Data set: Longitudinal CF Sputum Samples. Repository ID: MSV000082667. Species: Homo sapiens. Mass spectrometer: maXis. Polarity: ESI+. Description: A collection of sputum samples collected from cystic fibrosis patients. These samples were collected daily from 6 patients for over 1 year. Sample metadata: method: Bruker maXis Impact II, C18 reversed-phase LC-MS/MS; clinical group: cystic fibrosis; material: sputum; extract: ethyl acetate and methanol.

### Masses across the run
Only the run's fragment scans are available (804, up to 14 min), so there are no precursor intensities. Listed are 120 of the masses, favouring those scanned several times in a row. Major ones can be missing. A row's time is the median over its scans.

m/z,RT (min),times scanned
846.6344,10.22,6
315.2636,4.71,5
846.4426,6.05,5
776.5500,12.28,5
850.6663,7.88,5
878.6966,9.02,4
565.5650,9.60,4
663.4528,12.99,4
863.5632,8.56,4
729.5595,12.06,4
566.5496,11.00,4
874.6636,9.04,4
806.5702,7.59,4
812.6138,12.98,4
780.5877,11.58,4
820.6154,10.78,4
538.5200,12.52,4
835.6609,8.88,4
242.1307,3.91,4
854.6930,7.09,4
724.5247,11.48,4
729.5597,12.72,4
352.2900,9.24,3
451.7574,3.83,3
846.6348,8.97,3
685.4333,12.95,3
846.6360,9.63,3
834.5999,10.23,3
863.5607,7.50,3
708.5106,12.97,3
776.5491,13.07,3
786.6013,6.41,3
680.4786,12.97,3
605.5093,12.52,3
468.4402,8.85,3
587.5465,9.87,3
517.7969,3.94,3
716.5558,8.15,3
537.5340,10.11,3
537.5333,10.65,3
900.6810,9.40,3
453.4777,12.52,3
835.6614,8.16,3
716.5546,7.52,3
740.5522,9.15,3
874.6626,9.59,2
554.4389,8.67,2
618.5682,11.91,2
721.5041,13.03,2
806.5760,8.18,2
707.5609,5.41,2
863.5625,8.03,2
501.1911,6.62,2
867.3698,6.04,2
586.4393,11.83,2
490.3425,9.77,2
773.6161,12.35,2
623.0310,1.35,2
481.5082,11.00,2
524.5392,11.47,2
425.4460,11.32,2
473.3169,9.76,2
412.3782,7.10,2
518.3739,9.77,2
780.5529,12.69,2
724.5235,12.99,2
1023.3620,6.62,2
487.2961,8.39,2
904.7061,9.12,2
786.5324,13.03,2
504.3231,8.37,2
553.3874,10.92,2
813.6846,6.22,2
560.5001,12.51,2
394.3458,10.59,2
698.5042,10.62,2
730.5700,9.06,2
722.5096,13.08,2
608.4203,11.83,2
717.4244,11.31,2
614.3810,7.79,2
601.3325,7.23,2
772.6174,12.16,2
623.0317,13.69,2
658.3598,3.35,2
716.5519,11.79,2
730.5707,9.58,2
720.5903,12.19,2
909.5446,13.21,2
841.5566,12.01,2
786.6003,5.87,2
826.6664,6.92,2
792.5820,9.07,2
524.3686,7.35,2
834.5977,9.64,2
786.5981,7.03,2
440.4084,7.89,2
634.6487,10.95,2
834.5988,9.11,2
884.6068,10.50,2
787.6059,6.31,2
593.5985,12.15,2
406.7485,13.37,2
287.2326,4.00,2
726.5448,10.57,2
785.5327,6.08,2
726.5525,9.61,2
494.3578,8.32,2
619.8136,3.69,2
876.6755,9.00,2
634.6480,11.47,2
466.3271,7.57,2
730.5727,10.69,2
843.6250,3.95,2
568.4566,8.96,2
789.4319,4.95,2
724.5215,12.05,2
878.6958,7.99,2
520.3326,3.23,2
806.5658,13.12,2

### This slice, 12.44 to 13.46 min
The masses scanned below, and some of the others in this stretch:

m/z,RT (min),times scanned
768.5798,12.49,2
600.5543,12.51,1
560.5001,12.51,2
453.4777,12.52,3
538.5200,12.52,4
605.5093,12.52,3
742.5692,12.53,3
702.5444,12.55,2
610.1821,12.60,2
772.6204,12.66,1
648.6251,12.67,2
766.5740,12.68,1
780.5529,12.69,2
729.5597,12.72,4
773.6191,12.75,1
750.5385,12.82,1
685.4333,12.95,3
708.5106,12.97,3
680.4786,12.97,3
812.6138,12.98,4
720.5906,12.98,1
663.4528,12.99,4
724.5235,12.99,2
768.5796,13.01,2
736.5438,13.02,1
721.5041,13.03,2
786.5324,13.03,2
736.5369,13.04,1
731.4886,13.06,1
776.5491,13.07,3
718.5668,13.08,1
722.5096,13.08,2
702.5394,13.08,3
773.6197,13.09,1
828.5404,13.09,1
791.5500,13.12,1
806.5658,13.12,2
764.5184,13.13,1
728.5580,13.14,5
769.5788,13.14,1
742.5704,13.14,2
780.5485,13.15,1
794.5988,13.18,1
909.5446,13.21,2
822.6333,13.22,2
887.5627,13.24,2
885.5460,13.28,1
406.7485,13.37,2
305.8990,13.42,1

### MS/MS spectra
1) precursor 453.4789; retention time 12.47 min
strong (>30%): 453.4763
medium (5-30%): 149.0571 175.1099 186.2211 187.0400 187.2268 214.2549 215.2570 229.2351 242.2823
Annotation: Ion formula probably C29H61N2O+. A better scan would help confirm this.

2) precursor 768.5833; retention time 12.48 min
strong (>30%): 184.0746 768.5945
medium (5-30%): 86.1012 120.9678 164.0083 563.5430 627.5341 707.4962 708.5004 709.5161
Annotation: Ion formula probably C44H83NO7P+. A better scan would help confirm this. Estimated probability 0.70.
Assigned peaks:
- m/z 563.5430 C37H71O3+
- m/z 627.5341 C41H71O4+
- m/z 709.5161 C41H74O7P+ (loss of C3H9N)
- m/z 768.5945 precursor

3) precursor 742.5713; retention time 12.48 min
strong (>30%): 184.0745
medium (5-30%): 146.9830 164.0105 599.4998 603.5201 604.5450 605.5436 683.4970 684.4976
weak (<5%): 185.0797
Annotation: Probably PC O-34:3, C42H80NO7P, as [M+H]+. Estimated probability 0.71.
Assigned peaks:
- m/z 164.0105 C4H7NO4P+
- m/z 604.5450 C35H75NO4P+

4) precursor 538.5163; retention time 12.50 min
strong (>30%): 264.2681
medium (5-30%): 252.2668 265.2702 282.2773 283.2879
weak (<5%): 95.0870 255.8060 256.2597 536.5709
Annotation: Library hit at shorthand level: Cer 18:1;O2/16:0 | C34H67NO3 | [M+H]+.
Assigned peaks:
- m/z 264.2681 C18H34N+

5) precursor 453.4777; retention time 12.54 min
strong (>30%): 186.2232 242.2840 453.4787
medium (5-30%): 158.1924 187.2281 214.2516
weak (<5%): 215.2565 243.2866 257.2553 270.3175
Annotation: Ion formula probably C29H61N2O+. A better scan would help confirm this. Estimated probability 0.79.
Assigned peaks:
- m/z 186.2232 C12H28N+
- m/z 242.2840 C16H36N+
- m/z 270.3175 C18H40N+
- m/z 453.4787 precursor

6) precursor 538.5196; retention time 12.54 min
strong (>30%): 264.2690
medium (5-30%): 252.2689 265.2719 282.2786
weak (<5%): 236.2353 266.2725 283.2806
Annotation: Level 3: Cer 18:1;O2/16:0 | C34H67NO3 | [M+H]+. Double-bond positions are not determined.
Assigned peaks:
- m/z 252.2689 C17H34N+
- m/z 264.2690 C18H34N+
- m/z 282.2786 C18H36NO+

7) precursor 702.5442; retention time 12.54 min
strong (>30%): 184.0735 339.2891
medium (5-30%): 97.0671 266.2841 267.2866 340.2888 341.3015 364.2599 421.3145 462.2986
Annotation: Ion formula C39H77NO7P+; adduct and structure open. Estimated probability 1.00. Likely class: Glycerophospholipids.
Assigned peaks:
- m/z 266.2841 C18H36N+
- m/z 339.2891 C21H39O3+
- m/z 364.2599 C22H36O4+•
- m/z 462.2986 C23H45NO6P+

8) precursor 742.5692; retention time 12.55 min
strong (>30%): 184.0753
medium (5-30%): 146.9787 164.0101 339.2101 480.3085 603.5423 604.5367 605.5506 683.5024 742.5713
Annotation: A weak lead: PC O-34:3, C42H80NO7P, [M+H]+. Estimated probability 0.58.
Assigned peaks:
- m/z 480.3085 C23H47NO7P+
- m/z 605.5506 C39H73O4+
- m/z 683.5024 C39H72O7P+ (loss of C3H9N)
- m/z 742.5713 precursor

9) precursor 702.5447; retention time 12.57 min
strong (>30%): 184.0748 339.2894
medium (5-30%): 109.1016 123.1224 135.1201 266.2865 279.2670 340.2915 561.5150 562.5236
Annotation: Ion formula C39H77NO7P+; adduct and structure open. Estimated probability 1.00.
Assigned peaks:
- m/z 109.1016 C8H13+
- m/z 266.2865 C18H36N+
- m/z 339.2894 C21H39O3+
- m/z 562.5236 C36H68NO3+

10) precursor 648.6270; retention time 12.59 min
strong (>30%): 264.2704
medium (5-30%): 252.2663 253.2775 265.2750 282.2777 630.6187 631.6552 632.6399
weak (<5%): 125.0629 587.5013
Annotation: Lipid: Cer 18:1;O2/24:1 (C42H81NO3, [M+H]+).
Assigned peaks:
- m/z 264.2704 C18H34N+
- m/z 630.6187 C42H80NO2+ (loss of H2O)

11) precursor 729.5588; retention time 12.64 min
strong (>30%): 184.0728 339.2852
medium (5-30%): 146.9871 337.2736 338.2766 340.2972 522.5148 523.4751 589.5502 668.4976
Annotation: Ion formula probably C41H79NO7P+. What was isolated is the M+1 isotope of that ion. Estimated probability 0.52.

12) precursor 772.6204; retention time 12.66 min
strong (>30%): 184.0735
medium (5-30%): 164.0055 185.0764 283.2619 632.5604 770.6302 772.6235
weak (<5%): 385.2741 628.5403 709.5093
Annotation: [M+H]+ of PC O-36:2, C44H86NO7P (rule-based lipid annotation).

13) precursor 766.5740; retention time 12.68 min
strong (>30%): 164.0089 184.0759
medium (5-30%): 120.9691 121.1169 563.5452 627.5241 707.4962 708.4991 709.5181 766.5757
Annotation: Ion formula C44H81NO7P+; adduct and structure open. Estimated probability 0.98. Likely class: Glycerophospholipids.
Assigned peaks:
- m/z 120.9691 C2H2O4P+
- m/z 708.4991 C40H71NO7P+ (loss of C4H10)
- m/z 709.5181 C41H74O7P+ (loss of C3H7N)
- m/z 766.5757 precursor

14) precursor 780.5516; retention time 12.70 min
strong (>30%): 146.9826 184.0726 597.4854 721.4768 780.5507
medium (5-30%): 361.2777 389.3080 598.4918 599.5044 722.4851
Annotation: Ion formula probably C42H80NNaO8P+. Estimated probability 0.62.
Assigned peaks:
- m/z 146.9826 C2H5NaO4P+
- m/z 389.3080 C25H41O3+
- m/z 598.4918 C33H70NNaO4P+
- m/z 721.4768 C39H71NaO8P+ (loss of C3H9N)
- m/z 722.4851 C39H72NaO8P+•
- m/z 780.5507 precursor

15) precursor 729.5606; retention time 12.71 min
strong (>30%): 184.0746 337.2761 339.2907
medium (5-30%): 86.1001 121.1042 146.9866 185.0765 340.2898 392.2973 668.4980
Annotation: Ion formula probably C41H79NO7P+. What was isolated is the M+1 isotope of that ion. Estimated probability 0.81.

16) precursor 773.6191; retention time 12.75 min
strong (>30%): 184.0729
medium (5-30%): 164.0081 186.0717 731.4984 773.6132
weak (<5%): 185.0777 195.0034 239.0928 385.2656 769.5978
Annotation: Ion formula probably C44H87NO7P+. What was isolated is the M+1 isotope of that ion. Estimated probability 0.61.

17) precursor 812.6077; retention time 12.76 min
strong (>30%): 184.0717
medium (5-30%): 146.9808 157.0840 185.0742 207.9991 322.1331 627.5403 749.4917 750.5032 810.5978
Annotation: Ion formula probably C46H85NO8P+. What was isolated is the M+2 isotope of that ion.

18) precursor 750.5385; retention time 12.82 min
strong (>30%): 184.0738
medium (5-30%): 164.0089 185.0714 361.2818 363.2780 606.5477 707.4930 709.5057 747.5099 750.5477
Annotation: Ion formula probably C43H77NO7P+. A better scan would help confirm this. Estimated probability 0.87.
Assigned peaks:
- m/z 363.2780 C22H37NO3+•
- m/z 606.5477 C38H72NO4+
- m/z 707.4930 C40H70NO7P+•
- m/z 709.5057 C40H72NO7P+•
- m/z 750.5477 precursor

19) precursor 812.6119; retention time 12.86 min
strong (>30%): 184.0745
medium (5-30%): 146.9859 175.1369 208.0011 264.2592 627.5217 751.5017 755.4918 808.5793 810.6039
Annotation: Probably PC 38:3, C46H86NO8P, as [M+H]+. Estimated probability 0.77.
Assigned peaks:
- m/z 208.0011 C5H7NO6P+

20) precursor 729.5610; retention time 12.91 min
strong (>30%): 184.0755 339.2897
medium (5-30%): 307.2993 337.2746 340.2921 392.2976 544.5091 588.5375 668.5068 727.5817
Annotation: Ion formula probably C41H79NO7P+. What was isolated is the M+1 isotope of that ion. Estimated probability 0.63.

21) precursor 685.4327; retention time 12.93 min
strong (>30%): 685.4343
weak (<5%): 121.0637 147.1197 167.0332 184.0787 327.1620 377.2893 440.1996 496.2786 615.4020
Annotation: Ion formula probably C42H63NaO4P+. A better scan would help confirm this.

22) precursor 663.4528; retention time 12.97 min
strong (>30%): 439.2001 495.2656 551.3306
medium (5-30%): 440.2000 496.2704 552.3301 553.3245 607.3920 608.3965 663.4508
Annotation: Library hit: Tris(2,4-di-tert-butylphenyl)phosphate; C42H63O4P; [M+H]+; CC(C)(C)c1ccc(OP(=O)(Oc2ccc(C(C)(C)C)cc2C(C)(C)C)Oc2ccc(C(C)(C)C)cc2C(C)(C)C)c(C(C)(C)C)c1. Belongs to Organic phosphoric acids and derivatives.
Assigned peaks:
- m/z 495.2656 C30H40O4P+
- m/z 551.3306 C34H48O4P+
- m/z 607.3920 C38H56O4P+ (loss of C4H8)
- m/z 663.4508 precursor

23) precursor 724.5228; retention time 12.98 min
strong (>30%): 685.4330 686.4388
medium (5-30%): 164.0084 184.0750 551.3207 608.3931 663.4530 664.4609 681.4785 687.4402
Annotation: Ion formula probably C41H75NO7P+. A better scan would help confirm this. Some main peaks are unassigned, so the spectrum may be mixed.

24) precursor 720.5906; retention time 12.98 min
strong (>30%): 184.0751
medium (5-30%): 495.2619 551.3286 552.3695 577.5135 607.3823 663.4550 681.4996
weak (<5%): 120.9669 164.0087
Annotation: Lipid: PC O-32:0 (C40H82NO7P, [M+H]+). Sum composition; the individual chains are not resolved.

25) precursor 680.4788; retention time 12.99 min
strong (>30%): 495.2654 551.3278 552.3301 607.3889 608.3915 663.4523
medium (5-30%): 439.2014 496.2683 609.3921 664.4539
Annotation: Comes out with scan 22, and the two masses fit one molecule, C42H63O4P, as [M+H]+ there and [M+NH4]+ here. The ion is then C42H67NO4P+.
Assigned peaks:
- m/z 495.2654 C30H40O4P+
- m/z 551.3278 C34H48O4P+
- m/z 663.4523 C42H64O4P+ (loss of NH3)
- m/z 664.4539 C41H63NO4P+ (loss of CH4)

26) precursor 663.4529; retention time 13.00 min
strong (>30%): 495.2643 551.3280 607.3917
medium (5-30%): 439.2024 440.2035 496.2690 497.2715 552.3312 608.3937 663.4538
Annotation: Tris(2,4-di-tert-butylphenyl)phosphate, C42H63O4P, [M+H]+, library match (level 2). SMILES CC(C)(C)c1ccc(OP(=O)(Oc2ccc(C(C)(C)C)cc2C(C)(C)C)Oc2ccc(C(C)(C)C)cc2C(C)(C)C)c(C(C)(C)C)c1.
Assigned peaks:
- m/z 439.2024 C26H32O4P+
- m/z 551.3280 C34H48O4P+
- m/z 607.3917 C38H56O4P+ (loss of C4H8)
- m/z 663.4538 precursor

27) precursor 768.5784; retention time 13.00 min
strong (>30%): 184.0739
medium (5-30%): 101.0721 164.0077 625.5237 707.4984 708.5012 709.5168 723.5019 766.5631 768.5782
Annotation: Low-mass fragments fit 101.0721 C4H9N2O+.

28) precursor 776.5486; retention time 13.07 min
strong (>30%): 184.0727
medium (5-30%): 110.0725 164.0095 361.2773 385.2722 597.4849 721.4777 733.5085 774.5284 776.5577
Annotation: Unassigned.

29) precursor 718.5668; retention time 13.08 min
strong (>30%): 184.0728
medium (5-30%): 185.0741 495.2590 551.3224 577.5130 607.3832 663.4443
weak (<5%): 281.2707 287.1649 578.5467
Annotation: A weak lead: PC O-32:1, C40H80NO7P, [M+H]+. Estimated probability 0.67.

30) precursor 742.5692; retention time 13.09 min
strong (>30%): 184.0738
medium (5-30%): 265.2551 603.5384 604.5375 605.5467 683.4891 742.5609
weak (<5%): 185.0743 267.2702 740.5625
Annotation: Lipid: PC O-34:3 (C42H80NO7P, [M+H]+).
Assigned peaks:
- m/z 265.2551 C18H33O+
- m/z 267.2702 C18H35O+
- m/z 603.5384 C39H71O4+

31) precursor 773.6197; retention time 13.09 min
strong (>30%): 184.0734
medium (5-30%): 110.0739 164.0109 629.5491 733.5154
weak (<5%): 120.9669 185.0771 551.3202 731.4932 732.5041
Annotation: Ion formula probably C43H86N2O7P+. A better scan would help confirm this. Estimated probability 0.61.
Assigned peaks:
- m/z 164.0109 C4H7NO4P+

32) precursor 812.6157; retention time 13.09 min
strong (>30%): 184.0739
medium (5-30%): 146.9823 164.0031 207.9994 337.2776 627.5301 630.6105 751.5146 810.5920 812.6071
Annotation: Likely formula C46H86NO8P ([M+H]+, ion C46H87NO8P+). Estimated probability 0.96. Likely class: Glycerophospholipids.

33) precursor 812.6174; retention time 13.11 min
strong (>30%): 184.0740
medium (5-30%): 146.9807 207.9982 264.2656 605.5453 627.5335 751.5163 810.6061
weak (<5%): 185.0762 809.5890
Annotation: Likely formula C46H86NO8P ([M+H]+, ion C46H87NO8P+). Estimated probability 0.91. Likely class: Glycerophospholipids.
Assigned peaks:
- m/z 627.5335 C41H71O4+

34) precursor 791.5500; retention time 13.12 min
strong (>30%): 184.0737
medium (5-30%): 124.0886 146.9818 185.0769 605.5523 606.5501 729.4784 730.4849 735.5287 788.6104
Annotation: Likely formula C41H76NO10P ([M+NH4]+, ion C41H80N2O10P+). Estimated probability 0.75.
Assigned peaks:
- m/z 606.5501 C38H72NO4+
- m/z 735.5287 C38H76N2O9P+ (loss of C3H4O)

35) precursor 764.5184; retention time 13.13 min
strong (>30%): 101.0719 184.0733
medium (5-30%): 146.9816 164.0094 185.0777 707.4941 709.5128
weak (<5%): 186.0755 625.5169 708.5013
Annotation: Ion formula probably C43H75NO8P+.
Assigned peaks:
- m/z 707.4941 C40H70NO7P+•
- m/z 708.5013 C40H71NO7P+ (loss of C3H4O)

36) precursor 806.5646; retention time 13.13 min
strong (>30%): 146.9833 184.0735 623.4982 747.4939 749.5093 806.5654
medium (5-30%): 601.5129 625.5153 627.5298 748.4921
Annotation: Ion formula probably C44H82NNaO8P+. Estimated probability 0.74. Likely class: Glycerophospholipids.
Assigned peaks:
- m/z 146.9833 C2H5NaO4P+
- m/z 747.4939 C41H73NaO8P+ (loss of C3H9N)
- m/z 748.4921 C40H72NNaO8P+ (loss of C4H10)
- m/z 749.5093 C41H75NaO8P+ (loss of C3H7N)
- m/z 806.5654 precursor

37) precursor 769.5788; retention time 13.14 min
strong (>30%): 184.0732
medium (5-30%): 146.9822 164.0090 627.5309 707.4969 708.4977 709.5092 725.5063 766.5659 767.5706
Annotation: Ion formula probably C43H82N2O7P+. This ion alone may not settle the call. Estimated probability 0.56.
Assigned peaks:
- m/z 709.5092 C40H72NO7P+•

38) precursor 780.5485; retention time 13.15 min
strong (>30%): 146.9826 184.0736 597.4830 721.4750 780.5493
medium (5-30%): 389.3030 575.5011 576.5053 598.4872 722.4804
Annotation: Ion formula C42H80NNaO8P+; adduct and structure open. Estimated probability 0.98.
Assigned peaks:
- m/z 146.9826 C2H5NaO4P+
- m/z 389.3030 C23H42NaO3+
- m/z 780.5493 precursor

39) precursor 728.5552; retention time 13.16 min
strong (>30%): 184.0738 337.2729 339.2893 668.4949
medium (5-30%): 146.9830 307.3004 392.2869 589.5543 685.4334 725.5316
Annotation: Ion formula probably C41H79NO7P+. Estimated probability 0.80.
Assigned peaks:
- m/z 307.3004 C21H39O+
- m/z 337.2729 C21H37O3+
- m/z 339.2893 C21H39O3+
- m/z 589.5543 C39H73O3+

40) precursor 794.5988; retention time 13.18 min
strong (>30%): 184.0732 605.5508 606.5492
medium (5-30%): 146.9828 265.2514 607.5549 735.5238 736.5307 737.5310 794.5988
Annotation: Ion formula probably C44H86NNaO7P+. Estimated probability 0.51. Likely class: Glycerophospholipids.
Assigned peaks:
- m/z 146.9828 C2H5NaO4P+
- m/z 265.2514 C16H34NaO+
- m/z 736.5307 C40H76NNaO7P+ (loss of C4H10)
- m/z 794.5988 precursor

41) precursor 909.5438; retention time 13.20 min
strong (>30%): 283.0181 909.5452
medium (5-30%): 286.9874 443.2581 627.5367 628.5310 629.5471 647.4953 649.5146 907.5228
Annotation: Likely formula C47H83O13P ([M+Na]+, ion C47H83NaO13P+). Estimated probability 0.85. Likely class: Glycerophospholipids. A better scan would help confirm this.

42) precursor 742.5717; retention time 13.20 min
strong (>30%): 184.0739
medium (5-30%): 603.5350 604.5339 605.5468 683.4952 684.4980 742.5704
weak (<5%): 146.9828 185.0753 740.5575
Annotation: Likely formula C42H80NO7P ([M+H]+, ion C42H81NO7P+). Estimated probability 0.92. Likely class: Glycerophospholipids.
Assigned peaks:
- m/z 603.5350 C39H71O4+
- m/z 604.5339 C38H70NO4+
- m/z 684.4980 C38H71NO7P+ (loss of C4H10)
- m/z 742.5704 precursor

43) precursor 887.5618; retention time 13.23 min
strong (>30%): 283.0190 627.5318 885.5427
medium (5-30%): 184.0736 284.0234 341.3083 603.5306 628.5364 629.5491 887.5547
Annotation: A weak lead: PI 36:1, C45H85O13P, [M+Na]+. A better scan would help confirm this. Estimated probability 0.68.
Assigned peaks:
- m/z 283.0190 C6H13NaO9P+
- m/z 341.3083 C21H41O3+
- m/z 627.5318 C39H72NaO4+
- m/z 887.5547 precursor

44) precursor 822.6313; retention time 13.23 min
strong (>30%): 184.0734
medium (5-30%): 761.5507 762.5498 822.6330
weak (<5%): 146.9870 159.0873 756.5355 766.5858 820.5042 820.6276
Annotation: A weak lead: PC O-40:5, C48H88NO7P, [M+H]+. A better scan would help confirm this. Estimated probability 0.68.

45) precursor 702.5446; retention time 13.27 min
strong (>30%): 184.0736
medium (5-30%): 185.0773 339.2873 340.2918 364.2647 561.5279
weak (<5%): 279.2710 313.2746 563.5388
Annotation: Ion formula C39H77NO7P+; adduct and structure open. Estimated probability 0.96. Likely class: Glycerophospholipids.
Assigned peaks:
- m/z 561.5279 C37H69O3+
- m/z 563.5388 C37H71O3+

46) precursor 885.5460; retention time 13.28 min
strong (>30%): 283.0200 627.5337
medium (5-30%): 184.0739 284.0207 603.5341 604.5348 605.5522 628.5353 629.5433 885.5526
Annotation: Likely formula C45H83O13P ([M+Na]+, ion C45H83NaO13P+). Estimated probability 0.75. Likely class: Glycerophospholipids.
Assigned peaks:
- m/z 283.0200 C6H13NaO9P+
- m/z 885.5526 precursor

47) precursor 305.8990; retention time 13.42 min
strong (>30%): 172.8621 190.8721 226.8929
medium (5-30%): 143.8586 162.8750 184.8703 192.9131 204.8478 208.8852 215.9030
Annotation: Likely inorganic or metal-containing ion. A better scan would help confirm this. Estimated probability 0.77.

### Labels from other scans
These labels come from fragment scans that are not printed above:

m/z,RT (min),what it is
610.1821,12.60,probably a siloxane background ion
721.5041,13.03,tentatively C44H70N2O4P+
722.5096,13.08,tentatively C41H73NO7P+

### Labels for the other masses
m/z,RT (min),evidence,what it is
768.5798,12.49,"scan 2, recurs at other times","tentatively C44H83NO7P+ (perhaps background, or a peak's tail)"
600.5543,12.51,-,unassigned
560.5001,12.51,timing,probably [M+Na]+ of the molecule that gives 538.5200 (putatively Cer 18:1;O2/16:0)
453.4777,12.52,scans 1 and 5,tentatively C29H61N2O+
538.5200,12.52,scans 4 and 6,"putatively Cer 18:1;O2/16:0, C34H67NO3 [M+H]+"
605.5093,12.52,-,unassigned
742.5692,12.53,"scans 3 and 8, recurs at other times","likely PC O-34:3, C42H80NO7P [M+H]+ (perhaps background, or a peak's tail)"
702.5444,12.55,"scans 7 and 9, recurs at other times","C39H77NO7P+ (perhaps background, or a peak's tail)"
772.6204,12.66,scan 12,"PC O-36:2, C44H86NO7P [M+H]+"
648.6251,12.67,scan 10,"Cer 18:1;O2/24:1, C42H81NO3 [M+H]+"
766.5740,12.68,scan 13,C44H81NO7P+
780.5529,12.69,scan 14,tentatively C42H80NNaO8P+
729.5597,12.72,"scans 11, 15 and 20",perhaps an isotope peak of C41H79NO7P+
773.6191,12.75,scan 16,perhaps an isotope peak of C44H87NO7P+
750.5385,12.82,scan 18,tentatively C43H77NO7P+
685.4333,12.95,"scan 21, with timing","probably [M+Na]+ of the molecule that gives 663.4528 (putatively Tris(2,4-di-tert-butylphenyl)phosphate), usually a lab contaminant"
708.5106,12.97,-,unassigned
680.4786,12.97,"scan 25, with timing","probably [M+NH4]+ of the molecule that gives 663.4528 (putatively Tris(2,4-di-tert-butylphenyl)phosphate), usually a lab contaminant"
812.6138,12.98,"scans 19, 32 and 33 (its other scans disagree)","likely PC 38:3, C46H86NO8P [M+H]+"
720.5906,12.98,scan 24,"PC O-32:0, C40H82NO7P [M+H]+"
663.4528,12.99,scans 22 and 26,"putatively Tris(2,4-di-tert-butylphenyl)phosphate, C42H63O4P [M+H]+, usually a lab contaminant"
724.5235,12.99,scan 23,tentatively C41H75NO7P+ (the spectrum may be mixed)
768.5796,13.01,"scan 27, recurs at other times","unassigned (perhaps background, or a peak's tail)"
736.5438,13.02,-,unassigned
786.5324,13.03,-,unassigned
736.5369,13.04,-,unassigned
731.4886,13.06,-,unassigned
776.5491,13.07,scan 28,unassigned
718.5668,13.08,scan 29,"tentatively PC O-32:1, C40H80NO7P [M+H]+"
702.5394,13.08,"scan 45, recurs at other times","C39H77NO7P+ (perhaps background, or a peak's tail)"
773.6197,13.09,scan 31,tentatively C43H86N2O7P+
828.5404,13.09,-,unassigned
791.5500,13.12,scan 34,probably C41H76NO10P [M+NH4]+
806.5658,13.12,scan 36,tentatively C44H82NNaO8P+
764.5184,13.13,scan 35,tentatively C43H75NO8P+
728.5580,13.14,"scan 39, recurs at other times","tentatively C41H79NO7P+ (perhaps background, or a peak's tail)"
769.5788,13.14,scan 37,tentatively C43H82N2O7P+
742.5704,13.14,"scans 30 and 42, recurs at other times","PC O-34:3, C42H80NO7P [M+H]+ (perhaps background, or a peak's tail)"
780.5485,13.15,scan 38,C42H80NNaO8P+
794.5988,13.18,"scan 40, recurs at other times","tentatively C44H86NNaO7P+ (perhaps background, or a peak's tail)"
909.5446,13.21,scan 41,probably C47H83O13P [M+Na]+
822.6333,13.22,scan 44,"tentatively PC O-40:5, C48H88NO7P [M+H]+"
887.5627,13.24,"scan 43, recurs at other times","tentatively PI 36:1, C45H85O13P [M+Na]+ (perhaps background, or a peak's tail)"
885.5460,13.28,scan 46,probably C45H83O13P [M+Na]+
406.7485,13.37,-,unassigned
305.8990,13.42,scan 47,probably an inorganic or metal-containing ion

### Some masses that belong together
- At 12.52 min, 2 masses probably come from one molecule, putatively Cer 18:1;O2/16:0 (C34H67NO3): 538.5200 [M+H]+ and 560.5001 [M+Na]+.
- At 12.99 min, 3 masses probably come from one molecule, putatively Tris(2,4-di-tert-butylphenyl)phosphate (C42H63O4P), usually a lab contaminant: 663.4528 [M+H]+, 685.4333 [M+Na]+ and 680.4786 [M+NH4]+.